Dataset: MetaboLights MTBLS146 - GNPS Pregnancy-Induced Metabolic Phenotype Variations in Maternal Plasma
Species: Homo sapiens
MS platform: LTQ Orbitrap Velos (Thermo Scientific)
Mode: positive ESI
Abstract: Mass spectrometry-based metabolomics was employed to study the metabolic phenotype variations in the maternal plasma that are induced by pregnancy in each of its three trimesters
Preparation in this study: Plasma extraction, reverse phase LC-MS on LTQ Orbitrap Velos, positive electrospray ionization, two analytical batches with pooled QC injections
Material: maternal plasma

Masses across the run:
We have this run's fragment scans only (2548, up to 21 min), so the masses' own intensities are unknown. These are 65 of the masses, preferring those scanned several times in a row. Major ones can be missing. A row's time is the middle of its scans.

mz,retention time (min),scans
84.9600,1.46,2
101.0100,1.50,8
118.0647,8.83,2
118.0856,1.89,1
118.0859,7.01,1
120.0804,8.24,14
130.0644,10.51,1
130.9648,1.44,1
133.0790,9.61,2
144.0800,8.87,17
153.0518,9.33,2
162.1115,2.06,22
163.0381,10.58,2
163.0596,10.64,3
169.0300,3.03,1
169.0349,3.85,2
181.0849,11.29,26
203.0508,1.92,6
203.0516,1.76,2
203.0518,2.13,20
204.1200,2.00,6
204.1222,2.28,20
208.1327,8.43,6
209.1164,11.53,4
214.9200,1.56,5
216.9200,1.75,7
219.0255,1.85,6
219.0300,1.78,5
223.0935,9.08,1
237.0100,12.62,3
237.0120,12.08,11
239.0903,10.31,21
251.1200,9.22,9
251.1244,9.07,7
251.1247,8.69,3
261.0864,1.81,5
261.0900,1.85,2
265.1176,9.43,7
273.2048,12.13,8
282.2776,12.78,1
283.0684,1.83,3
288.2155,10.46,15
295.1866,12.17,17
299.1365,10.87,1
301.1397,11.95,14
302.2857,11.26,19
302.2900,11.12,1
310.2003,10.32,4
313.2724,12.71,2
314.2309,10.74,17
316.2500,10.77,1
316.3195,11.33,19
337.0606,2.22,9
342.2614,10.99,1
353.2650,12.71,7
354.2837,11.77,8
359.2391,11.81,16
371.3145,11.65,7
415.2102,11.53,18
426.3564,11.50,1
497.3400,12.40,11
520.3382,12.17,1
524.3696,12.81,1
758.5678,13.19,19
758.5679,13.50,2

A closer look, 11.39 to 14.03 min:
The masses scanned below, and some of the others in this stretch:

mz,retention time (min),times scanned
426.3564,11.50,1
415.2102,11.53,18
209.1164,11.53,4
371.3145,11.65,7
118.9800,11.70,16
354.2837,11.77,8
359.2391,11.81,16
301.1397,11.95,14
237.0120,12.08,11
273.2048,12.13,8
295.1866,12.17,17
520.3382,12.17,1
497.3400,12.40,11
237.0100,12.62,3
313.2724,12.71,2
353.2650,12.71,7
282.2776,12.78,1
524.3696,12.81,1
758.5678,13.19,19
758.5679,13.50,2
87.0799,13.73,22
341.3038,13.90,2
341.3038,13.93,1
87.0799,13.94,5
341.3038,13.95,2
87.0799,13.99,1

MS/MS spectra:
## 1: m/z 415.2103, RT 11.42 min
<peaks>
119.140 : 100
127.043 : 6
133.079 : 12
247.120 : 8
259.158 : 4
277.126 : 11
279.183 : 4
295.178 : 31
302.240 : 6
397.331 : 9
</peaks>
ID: Tentative composition C22H32NaO6+. This scan alone may not settle the call. Some main peaks are unassigned, so the spectrum may be mixed.

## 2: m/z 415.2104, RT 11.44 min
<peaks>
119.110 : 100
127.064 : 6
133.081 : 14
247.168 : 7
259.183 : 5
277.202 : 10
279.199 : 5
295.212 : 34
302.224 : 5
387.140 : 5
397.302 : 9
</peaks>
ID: Tentative composition C22H32NaO6+. This scan alone may not settle the call. Some main peaks are unassigned, so the spectrum may be mixed.

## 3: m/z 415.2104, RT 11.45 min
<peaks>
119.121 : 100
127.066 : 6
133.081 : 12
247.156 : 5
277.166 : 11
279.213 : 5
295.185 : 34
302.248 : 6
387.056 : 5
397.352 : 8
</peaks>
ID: Tentative composition C24H31O6+. This scan alone may not settle the call. Some main peaks are unassigned, so the spectrum may be mixed.

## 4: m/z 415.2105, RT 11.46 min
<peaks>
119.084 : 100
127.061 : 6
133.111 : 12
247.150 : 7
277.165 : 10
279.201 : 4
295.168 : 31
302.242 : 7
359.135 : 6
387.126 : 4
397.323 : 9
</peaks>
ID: Tentative composition C24H31O6+. This scan alone may not settle the call. (p = 0.80).
Annotated peaks:
  119.084 = C9H11+
  247.150 = C19H19+ (C5H12O6 lost)
  277.165 = C13H25O6+ (C11H6 lost)
  295.168 = C20H23O2+ (C4H8O4 lost)

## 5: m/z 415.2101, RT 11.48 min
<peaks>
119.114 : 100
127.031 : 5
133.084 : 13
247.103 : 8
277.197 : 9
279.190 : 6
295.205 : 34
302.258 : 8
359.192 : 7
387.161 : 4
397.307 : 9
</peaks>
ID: Tentative composition C24H31O6+. This scan alone may not settle the call. Some main peaks are unassigned, so the spectrum may be mixed.

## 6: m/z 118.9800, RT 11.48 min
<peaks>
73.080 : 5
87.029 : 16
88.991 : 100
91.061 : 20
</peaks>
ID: Reads as inorganic or metal-containing ion. This scan alone may not settle the call. (p = 0.78)

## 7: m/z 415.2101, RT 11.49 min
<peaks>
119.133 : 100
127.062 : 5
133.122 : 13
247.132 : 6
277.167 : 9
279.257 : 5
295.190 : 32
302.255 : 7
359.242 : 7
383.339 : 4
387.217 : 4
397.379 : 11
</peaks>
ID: Tentative composition C24H31O6+. This scan alone may not settle the call. Some main peaks are unassigned, so the spectrum may be mixed.

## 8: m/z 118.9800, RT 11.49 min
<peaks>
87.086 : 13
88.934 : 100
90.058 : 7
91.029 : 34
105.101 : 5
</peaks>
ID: Reads as inorganic or metal-containing ion. This scan alone may not settle the call. (p = 0.78)

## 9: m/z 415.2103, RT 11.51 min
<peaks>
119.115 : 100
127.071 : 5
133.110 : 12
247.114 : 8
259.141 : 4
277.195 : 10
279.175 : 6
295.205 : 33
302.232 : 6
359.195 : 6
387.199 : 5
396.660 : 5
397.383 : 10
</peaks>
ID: Tentative composition C24H31O6+. This scan alone may not settle the call. Some main peaks are unassigned, so the spectrum may be mixed.

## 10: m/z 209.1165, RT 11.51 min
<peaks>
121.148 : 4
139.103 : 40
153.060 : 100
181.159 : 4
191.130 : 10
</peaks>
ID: The ion is C12H17O3+. This scan alone may not settle the call. Some main peaks are unassigned, so the spectrum may be mixed.

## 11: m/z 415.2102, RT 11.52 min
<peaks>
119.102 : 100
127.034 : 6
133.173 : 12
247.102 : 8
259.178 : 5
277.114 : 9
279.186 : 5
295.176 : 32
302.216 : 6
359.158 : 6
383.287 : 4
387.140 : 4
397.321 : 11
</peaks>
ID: Tentative composition C24H31O6+. This scan alone may not settle the call. Some main peaks are unassigned, so the spectrum may be mixed.

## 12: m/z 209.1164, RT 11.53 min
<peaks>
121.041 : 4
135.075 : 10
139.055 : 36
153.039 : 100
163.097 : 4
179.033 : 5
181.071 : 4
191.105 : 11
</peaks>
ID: The ion is C12H17O3+. This scan alone may not settle the call. Some main peaks are unassigned, so the spectrum may be mixed.

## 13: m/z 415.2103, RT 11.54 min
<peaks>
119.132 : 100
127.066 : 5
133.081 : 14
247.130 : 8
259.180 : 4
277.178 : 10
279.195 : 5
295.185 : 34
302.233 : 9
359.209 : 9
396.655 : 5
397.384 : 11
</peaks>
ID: Tentative composition C24H31O6+. This scan alone may not settle the call. Some main peaks are unassigned, so the spectrum may be mixed.

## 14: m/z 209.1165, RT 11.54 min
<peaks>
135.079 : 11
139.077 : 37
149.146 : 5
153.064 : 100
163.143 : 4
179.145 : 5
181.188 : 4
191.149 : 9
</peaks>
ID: The ion is C12H17O3+. This scan alone may not settle the call. Some main peaks are unassigned, so the spectrum may be mixed.

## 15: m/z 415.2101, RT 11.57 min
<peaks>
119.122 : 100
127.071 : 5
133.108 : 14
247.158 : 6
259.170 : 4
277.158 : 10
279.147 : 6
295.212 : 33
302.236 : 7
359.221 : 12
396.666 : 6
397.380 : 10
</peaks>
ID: Tentative composition C24H31O6+. This scan alone may not settle the call. Some main peaks are unassigned, so the spectrum may be mixed.

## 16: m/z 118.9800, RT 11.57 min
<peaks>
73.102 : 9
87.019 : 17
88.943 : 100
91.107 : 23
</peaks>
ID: Reads as inorganic or metal-containing ion. This scan alone may not settle the call. (p = 0.78)

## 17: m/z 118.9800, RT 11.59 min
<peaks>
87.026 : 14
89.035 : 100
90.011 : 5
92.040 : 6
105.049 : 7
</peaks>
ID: Reads as inorganic or metal-containing ion. This scan alone may not settle the call. (p = 0.78)

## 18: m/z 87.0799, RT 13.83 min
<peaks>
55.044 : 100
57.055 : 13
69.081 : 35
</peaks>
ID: Tentative composition C5H11O+. This scan alone may not settle the call. Some main peaks are unassigned, so the spectrum may be mixed.

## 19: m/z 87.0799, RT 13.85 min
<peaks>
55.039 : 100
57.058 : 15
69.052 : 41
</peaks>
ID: Tentative composition C5H11O+. This scan alone may not settle the call. Some main peaks are unassigned, so the spectrum may be mixed.

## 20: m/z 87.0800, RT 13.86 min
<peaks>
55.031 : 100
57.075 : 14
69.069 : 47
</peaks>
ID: The ion is C5H11O+. This scan alone may not settle the call. Some main peaks are unassigned, so the spectrum may be mixed.

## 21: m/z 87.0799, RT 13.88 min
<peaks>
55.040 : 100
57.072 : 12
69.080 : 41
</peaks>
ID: The ion is C5H11O+. This scan alone may not settle the call. Some main peaks are unassigned, so the spectrum may be mixed.

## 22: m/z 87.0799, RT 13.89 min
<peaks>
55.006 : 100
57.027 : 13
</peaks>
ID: Tentative composition C5H11O+. Some main peaks are unassigned, so the spectrum may be mixed.

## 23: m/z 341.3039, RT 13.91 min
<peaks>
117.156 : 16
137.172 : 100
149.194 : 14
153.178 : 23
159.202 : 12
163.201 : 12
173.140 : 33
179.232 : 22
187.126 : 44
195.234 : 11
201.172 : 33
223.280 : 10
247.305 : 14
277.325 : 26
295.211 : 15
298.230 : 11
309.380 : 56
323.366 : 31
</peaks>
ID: Tentative composition C21H41O3+. This scan alone may not settle the call. Some main peaks are unassigned, so the spectrum may be mixed.

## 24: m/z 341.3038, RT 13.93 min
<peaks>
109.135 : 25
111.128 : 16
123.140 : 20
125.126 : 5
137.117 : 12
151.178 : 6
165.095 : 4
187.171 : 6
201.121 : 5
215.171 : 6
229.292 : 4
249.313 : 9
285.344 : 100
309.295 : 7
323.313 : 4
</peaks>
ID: Tentative composition C21H41O3+. This scan alone may not settle the call. Some main peaks are unassigned, so the spectrum may be mixed.

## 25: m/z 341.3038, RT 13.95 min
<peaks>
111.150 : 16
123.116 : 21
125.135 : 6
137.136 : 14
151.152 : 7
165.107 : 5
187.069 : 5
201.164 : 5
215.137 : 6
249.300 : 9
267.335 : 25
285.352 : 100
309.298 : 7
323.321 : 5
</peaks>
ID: Tentative composition C21H41O3+. This scan alone may not settle the call. Some main peaks are unassigned, so the spectrum may be mixed.

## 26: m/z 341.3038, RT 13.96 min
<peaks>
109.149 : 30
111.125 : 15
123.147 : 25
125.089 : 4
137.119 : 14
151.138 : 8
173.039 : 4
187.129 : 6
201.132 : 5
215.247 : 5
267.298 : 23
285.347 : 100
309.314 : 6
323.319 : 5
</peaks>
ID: Tentative composition C21H41O3+. This scan alone may not settle the call. Some main peaks are unassigned, so the spectrum may be mixed.

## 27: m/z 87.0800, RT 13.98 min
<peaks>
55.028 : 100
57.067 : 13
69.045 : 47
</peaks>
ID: Tentative composition C5H11O+. This scan alone may not settle the call. Some main peaks are unassigned, so the spectrum may be mixed.

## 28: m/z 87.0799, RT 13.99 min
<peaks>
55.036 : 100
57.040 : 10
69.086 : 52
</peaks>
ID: Tentative composition C5H11O+. Some main peaks are unassigned, so the spectrum may be mixed.

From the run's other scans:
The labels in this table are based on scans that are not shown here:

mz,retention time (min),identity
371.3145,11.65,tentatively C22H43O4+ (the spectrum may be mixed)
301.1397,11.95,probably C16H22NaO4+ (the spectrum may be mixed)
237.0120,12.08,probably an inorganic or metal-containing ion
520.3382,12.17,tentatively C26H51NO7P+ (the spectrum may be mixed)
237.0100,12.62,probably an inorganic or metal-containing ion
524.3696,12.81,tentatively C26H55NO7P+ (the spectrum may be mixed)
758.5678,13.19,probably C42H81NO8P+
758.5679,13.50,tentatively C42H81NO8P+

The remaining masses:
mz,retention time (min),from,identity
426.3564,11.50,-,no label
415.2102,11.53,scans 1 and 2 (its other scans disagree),tentatively C22H32NaO6+ (the spectrum may be mixed)
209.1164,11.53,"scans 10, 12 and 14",probably C12H17O3+ (the spectrum may be mixed)
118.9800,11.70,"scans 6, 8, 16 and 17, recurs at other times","probably an inorganic or metal-containing ion (perhaps background, or a peak's tail)"
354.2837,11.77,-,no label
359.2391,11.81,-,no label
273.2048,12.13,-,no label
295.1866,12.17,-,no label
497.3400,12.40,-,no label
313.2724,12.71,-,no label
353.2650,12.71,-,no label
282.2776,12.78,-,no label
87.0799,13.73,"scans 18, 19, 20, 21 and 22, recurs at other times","tentatively C5H11O+ (the spectrum may be mixed) (perhaps background, or a peak's tail)"
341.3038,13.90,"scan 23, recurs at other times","tentatively C21H41O3+ (the spectrum may be mixed) (perhaps background, or a peak's tail)"
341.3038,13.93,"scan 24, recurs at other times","tentatively C21H41O3+ (the spectrum may be mixed) (perhaps background, or a peak's tail)"
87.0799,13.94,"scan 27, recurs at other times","tentatively C5H11O+ (the spectrum may be mixed) (perhaps background, or a peak's tail)"
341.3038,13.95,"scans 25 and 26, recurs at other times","tentatively C21H41O3+ (the spectrum may be mixed) (perhaps background, or a peak's tail)"
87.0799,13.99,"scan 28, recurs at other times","tentatively C5H11O+ (the spectrum may be mixed) (perhaps background, or a peak's tail)"